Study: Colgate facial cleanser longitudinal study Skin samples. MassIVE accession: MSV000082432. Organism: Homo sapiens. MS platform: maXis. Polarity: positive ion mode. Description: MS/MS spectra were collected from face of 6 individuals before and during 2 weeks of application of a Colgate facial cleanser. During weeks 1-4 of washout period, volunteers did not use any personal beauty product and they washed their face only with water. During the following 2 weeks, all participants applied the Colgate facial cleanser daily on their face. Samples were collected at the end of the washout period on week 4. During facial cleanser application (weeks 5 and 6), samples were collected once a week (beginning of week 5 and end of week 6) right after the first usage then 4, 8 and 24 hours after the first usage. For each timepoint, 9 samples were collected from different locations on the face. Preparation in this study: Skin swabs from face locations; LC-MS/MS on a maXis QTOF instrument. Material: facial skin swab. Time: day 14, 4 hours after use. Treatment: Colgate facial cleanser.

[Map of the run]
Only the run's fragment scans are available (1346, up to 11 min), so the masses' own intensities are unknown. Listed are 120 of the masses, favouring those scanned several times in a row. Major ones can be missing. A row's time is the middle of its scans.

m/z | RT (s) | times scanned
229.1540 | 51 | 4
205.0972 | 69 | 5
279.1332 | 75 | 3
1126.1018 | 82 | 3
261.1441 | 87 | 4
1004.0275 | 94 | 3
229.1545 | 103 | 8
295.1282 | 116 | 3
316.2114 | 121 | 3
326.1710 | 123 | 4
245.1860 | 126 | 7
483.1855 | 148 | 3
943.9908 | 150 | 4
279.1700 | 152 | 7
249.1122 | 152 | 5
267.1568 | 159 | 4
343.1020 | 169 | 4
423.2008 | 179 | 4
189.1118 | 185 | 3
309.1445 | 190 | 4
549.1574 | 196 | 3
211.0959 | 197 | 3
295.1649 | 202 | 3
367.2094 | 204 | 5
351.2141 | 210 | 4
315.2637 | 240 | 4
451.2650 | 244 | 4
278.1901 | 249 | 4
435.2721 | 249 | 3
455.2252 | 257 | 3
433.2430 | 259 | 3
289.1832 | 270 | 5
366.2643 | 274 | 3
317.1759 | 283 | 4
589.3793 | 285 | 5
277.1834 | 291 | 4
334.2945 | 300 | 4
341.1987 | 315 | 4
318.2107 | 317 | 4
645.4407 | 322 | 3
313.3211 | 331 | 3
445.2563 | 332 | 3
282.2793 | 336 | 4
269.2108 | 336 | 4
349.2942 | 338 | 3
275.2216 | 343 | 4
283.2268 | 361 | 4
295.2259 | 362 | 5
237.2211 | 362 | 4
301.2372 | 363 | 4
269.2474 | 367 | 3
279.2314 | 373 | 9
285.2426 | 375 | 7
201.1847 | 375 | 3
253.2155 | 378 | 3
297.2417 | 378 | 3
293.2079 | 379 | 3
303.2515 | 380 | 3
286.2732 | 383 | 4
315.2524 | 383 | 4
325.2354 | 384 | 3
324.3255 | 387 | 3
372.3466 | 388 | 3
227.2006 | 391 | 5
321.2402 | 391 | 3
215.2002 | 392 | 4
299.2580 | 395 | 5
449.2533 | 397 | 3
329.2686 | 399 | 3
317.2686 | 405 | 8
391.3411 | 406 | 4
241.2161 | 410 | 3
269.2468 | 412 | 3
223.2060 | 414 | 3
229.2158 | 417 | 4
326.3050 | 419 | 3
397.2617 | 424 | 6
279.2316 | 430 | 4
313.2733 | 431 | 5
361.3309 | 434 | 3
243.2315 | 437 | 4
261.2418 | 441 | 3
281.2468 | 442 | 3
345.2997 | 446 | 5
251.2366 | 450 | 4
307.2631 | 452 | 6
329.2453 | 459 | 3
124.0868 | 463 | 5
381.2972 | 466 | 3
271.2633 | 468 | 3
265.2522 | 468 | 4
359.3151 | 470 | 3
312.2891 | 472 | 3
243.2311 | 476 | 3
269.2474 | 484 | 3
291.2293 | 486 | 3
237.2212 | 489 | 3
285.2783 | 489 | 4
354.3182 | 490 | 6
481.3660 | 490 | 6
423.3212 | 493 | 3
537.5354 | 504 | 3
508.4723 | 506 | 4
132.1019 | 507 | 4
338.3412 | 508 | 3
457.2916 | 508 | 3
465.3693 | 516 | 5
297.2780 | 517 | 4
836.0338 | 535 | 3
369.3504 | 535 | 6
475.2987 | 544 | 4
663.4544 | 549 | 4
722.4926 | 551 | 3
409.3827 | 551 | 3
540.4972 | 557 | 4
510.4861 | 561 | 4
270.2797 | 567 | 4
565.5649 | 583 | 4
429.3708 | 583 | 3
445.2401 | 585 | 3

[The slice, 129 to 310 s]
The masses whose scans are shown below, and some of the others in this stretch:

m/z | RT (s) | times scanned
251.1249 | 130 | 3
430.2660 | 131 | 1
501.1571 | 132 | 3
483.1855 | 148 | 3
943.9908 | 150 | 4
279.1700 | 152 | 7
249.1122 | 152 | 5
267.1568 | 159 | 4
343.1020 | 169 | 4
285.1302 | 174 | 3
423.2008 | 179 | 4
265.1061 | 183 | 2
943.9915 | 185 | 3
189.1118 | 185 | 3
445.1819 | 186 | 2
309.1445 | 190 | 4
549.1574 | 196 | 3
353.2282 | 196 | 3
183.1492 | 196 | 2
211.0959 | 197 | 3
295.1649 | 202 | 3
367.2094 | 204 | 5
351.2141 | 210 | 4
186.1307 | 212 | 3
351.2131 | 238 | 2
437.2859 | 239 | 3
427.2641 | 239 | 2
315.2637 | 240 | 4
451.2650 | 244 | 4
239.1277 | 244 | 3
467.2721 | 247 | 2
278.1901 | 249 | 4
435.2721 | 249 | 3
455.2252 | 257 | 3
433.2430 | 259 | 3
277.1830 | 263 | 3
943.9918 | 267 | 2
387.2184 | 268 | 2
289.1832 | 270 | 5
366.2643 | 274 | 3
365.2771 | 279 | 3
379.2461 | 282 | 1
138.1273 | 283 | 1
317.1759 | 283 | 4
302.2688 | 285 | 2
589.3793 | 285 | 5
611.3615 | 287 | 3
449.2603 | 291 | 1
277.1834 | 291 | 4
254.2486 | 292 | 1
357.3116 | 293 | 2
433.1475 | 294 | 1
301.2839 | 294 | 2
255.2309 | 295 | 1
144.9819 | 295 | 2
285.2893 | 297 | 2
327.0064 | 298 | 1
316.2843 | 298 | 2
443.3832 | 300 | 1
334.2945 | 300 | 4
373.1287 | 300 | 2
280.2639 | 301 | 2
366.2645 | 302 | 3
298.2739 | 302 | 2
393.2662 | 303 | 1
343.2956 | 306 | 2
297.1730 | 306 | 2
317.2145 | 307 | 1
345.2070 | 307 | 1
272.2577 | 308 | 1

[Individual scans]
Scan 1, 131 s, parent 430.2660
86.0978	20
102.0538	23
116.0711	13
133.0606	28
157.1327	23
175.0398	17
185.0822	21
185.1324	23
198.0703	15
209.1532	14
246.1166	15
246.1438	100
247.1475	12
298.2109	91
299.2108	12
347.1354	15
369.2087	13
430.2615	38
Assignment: By mass alone: 116.0711 C5H10NO2+, 102.0538 C4H8NO2+. Formula: undetermined. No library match.

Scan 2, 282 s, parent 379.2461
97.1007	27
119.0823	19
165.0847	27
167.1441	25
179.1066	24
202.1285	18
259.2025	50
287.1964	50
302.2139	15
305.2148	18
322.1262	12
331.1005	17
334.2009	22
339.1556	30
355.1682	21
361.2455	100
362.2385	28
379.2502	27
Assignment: Best ion formula, uncertain: C22H35O5+. A better scan would help confirm this. Much of the strong signal is not assigned to this ion.

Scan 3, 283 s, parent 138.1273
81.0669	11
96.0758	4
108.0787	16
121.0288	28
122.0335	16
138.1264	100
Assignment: The ion is C9H16N+.

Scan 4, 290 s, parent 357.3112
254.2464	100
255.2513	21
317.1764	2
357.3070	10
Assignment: [M+H]+ of C20H40N2O3; a weak lead is carboxymethyl-dimethyl-[3-(tridecanoylamino)propyl]azanium, CCCCCCCCCCCCC(=O)NCCC[N+](C)(C)CC(=O)[O-] or something close to it.
Peak assignments: 254.2464: C16H32NO+; 357.3070: precursor

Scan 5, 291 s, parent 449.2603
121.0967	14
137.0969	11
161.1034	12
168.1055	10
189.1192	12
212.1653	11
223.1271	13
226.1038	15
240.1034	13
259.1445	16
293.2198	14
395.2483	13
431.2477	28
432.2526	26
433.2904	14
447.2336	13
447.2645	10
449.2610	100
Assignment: Mass differences fit H2O to 431.2477. By mass alone: 137.0969 C9H13O+. Formula: undetermined. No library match.

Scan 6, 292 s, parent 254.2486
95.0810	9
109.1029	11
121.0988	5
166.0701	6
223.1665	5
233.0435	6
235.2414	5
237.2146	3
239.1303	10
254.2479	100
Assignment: The ion is C16H32NO+. A better scan would help confirm this.

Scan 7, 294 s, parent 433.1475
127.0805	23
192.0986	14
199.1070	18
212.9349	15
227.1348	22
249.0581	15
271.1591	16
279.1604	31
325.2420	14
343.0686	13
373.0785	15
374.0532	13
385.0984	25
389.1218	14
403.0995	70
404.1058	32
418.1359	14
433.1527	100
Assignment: The ion is C22H25O9+. A better scan would help confirm this.

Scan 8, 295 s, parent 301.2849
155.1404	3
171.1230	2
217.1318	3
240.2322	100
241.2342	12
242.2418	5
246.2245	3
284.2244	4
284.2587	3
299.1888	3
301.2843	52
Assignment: Ion C17H37N2O2+, likely [M+H]+ of C17H36N2O2; structure open. A better scan would help confirm this.
Candidates for C17H36N2O2 [M+H]+, with the chance of each: 0.45 lauramidopropyl dimethylamine oxide, CCCCCCCCCCCC(=O)NCCC[N+](C)(C)[O-]; 0.55 none of these
Peak assignments: 240.2322: C15H30NO+; 301.2843: precursor

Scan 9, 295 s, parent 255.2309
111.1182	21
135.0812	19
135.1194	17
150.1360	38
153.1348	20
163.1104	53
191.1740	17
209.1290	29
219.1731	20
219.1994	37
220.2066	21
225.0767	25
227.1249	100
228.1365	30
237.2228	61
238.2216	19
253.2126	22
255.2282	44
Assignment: Ion C16H31O2+, likely [M+H]+ of C16H30O2; structure open. Much of the strong signal is not assigned to this ion.

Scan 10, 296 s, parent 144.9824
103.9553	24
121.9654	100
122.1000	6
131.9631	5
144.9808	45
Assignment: Likely iron adduct ion: FeC3H7NO2+.

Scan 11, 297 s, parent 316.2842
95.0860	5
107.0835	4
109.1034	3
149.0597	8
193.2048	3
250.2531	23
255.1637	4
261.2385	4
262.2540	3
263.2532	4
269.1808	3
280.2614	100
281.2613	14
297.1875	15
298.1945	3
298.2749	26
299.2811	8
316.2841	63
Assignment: Ion C18H38NO3+, likely [M+H]+ of C18H37NO3; structure open.
Peak assignments: 95.0860: C7H11+; 250.2531: C17H32N+; 280.2614: C18H34NO+; 298.2749: C18H36NO2+; 316.2841: precursor

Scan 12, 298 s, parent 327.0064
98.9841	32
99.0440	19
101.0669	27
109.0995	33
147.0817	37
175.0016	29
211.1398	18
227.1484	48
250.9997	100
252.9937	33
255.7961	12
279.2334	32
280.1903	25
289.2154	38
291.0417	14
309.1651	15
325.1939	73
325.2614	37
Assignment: The ion is C9H19Cl3O4P+. A better scan would help confirm this.

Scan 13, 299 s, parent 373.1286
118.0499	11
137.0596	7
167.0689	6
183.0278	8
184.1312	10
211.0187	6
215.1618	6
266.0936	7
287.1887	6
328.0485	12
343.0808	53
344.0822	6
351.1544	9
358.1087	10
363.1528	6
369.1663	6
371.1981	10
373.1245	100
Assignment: Tentatively Tangeritin, COc1ccc(-c2cc(=O)c3c(OC)c(OC)c(OC)c(OC)c3o2)cc1 (C20H20O7, [M+H]+).

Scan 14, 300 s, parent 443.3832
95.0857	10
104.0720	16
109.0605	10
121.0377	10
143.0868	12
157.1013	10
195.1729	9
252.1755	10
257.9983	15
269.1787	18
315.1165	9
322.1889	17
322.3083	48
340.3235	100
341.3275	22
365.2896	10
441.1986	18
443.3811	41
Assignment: By mass alone: 157.1013 C12H13+, 95.0857 C7H11+. Tentative formulas, best first: C25H51N2O4+ 0.29. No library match.

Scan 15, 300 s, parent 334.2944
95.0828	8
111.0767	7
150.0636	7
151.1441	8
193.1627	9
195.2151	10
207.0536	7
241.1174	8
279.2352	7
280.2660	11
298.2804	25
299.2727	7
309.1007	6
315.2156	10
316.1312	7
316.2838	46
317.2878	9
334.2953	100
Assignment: Best ion formula, uncertain: C18H40NO4+.

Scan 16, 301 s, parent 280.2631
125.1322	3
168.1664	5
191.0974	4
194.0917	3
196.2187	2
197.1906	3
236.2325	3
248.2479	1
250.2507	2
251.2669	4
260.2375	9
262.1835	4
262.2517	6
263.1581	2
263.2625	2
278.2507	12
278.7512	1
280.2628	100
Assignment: Best ion formula, uncertain: C18H34NO+.

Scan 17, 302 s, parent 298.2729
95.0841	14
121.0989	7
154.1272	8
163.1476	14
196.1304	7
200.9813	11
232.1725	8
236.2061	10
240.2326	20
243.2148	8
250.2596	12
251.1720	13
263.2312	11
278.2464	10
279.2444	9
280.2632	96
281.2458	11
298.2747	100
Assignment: Elutes with scan 11, and the two masses fit one molecule, C18H37NO3, as [M+H]+ there and [M+H-H2O]+ here. The ion is then C18H36NO2+.
Peak assignments: 163.1476: C12H19+; 240.2326: C15H30NO+; 280.2632: C18H34NO+; 281.2458: C18H33O2+; 298.2747: precursor

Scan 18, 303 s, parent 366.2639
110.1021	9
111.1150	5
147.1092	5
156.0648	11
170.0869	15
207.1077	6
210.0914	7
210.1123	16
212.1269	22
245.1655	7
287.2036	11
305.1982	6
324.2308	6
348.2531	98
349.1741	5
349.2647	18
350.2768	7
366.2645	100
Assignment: Best ion formula, uncertain: C21H36NO4+.
Candidates for C21H35NO4 [M+H]+, with the chance of each: 0.14 CCC#CCC(C)C(O)CCC1CCC(=O)N1CCCCCCC(=O)O; 0.86 none of these
Peak assignments: 156.0648: C7H10NO3+; 210.1123: C11H16NO3+; 212.1269: C11H18NO3+; 348.2531: C21H34NO3+; 366.2645: precursor

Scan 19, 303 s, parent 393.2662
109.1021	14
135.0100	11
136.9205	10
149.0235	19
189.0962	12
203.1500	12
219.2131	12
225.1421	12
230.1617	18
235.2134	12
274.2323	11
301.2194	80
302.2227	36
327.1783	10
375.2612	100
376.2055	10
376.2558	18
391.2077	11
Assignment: Best ion formula, uncertain: C23H37O5+. A better scan would help confirm this. Much of the strong signal is not assigned to this ion.

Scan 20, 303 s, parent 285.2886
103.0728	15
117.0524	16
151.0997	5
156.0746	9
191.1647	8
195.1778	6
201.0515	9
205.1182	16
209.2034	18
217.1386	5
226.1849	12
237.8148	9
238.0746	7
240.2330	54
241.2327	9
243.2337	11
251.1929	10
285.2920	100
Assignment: The ion is C17H37N2O+. A better scan would help confirm this.

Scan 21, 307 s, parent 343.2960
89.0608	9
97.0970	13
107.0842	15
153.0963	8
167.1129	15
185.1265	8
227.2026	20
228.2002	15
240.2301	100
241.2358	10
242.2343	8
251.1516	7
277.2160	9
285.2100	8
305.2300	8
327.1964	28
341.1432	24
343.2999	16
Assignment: Best ion formula, uncertain: C19H39N2O3+. Class: Carboxylic acids and derivatives.
Peak assignments: 107.0842: C8H11+; 240.2301: C15H30NO+

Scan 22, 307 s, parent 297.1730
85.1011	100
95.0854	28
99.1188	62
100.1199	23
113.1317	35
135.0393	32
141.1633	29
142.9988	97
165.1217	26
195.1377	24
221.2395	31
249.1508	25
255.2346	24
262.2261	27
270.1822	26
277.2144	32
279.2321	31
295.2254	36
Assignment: By mass alone: 141.1633 C10H21+, 113.1317 C8H17+, 95.0854 C7H11+, 85.1011 C6H13+. Formula: undetermined. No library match.

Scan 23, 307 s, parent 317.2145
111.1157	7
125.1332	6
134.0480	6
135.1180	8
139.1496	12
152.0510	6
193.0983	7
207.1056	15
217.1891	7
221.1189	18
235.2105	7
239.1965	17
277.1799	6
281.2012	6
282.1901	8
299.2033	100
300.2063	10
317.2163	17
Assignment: Best ion formula, uncertain: C17H33O3S+. A better scan would help confirm this.
Peak assignments: 111.1157: C8H15+; 125.1332: C9H17+; 135.1180: C10H15+; 207.1056: C9H19O3S+; 221.1189: C10H21O3S+; 299.2033: C17H31O2S+; 317.2163: precursor

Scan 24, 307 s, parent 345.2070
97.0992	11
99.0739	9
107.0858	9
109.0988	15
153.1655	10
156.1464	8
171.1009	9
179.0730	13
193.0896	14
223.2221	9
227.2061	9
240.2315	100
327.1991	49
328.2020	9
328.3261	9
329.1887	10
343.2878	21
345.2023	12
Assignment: Best ion formula, uncertain: C21H29O4+. Much of the strong signal is not assigned to this ion.

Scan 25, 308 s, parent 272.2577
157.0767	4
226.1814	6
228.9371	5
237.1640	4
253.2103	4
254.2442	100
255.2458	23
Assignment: The ion is C16H34NO2+. A better scan would help confirm this.

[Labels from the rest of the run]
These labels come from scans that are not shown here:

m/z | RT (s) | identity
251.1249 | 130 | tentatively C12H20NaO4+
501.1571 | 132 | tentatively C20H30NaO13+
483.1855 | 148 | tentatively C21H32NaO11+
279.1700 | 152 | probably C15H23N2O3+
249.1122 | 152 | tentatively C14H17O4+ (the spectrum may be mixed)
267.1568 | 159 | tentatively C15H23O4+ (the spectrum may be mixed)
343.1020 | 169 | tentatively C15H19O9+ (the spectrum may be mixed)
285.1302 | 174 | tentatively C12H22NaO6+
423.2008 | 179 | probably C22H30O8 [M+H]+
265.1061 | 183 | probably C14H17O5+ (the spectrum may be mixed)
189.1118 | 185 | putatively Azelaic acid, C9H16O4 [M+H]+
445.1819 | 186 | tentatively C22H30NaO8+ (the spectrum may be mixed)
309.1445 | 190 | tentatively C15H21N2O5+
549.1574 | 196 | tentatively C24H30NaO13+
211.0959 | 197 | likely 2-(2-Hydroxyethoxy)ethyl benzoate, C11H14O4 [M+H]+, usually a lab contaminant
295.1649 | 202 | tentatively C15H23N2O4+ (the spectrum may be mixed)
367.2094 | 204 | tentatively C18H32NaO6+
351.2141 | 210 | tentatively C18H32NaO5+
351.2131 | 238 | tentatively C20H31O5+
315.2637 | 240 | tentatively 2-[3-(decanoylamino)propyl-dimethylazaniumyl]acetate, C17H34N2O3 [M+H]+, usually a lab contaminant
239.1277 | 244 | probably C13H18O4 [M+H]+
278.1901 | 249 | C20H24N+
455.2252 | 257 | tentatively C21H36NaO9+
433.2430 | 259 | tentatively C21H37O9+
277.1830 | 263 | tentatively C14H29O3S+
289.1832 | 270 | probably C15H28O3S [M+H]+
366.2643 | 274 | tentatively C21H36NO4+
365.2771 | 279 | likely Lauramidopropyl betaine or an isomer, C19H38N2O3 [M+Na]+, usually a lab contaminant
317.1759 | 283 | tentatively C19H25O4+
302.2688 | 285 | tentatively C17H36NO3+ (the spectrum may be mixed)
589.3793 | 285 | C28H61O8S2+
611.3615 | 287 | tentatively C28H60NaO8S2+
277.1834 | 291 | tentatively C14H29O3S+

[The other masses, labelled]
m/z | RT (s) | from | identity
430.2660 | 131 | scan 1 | not assigned
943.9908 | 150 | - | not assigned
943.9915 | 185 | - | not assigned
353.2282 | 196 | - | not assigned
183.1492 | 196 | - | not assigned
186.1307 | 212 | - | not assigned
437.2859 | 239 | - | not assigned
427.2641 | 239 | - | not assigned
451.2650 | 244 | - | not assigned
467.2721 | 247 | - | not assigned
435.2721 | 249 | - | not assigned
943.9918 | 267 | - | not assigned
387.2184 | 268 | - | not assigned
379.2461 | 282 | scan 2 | tentatively C22H35O5+ (the spectrum may be mixed)
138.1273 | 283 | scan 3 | probably C9H16N+
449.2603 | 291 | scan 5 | not assigned
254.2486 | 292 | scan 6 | probably C16H32NO+
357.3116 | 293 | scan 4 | tentatively carboxymethyl-dimethyl-[3-(tridecanoylamino)propyl]azanium or an isomer, C20H40N2O3 [M+H]+, usually a lab contaminant
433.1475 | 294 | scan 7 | probably C22H25O9+
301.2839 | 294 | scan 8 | probably C17H36N2O2 [M+H]+
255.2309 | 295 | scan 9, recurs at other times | probably C16H30O2 [M+H]+ (the spectrum may be mixed) (perhaps background, or a peak's tail)
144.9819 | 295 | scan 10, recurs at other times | probably an iron adduct ion (perhaps background, or a peak's tail)
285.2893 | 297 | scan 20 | probably C17H37N2O+
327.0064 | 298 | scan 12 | probably C9H19Cl3O4P+
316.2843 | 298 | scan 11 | probably C18H37NO3 [M+H]+
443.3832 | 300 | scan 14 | not assigned
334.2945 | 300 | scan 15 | tentatively C18H40NO4+
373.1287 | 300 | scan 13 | tentatively Tangeritin, C20H20O7 [M+H]+
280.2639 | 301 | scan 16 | tentatively C18H34NO+
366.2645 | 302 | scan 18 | tentatively C21H36NO4+
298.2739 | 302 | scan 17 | C18H36NO2+
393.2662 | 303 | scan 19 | tentatively C23H37O5+ (the spectrum may be mixed)
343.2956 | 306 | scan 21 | tentatively C19H39N2O3+
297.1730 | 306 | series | likely an ethoxylated polymer, in a series with steps of C2H4O
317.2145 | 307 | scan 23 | tentatively C17H33O3S+
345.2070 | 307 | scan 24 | tentatively C21H29O4+ (the spectrum may be mixed)
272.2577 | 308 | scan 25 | probably C16H34NO2+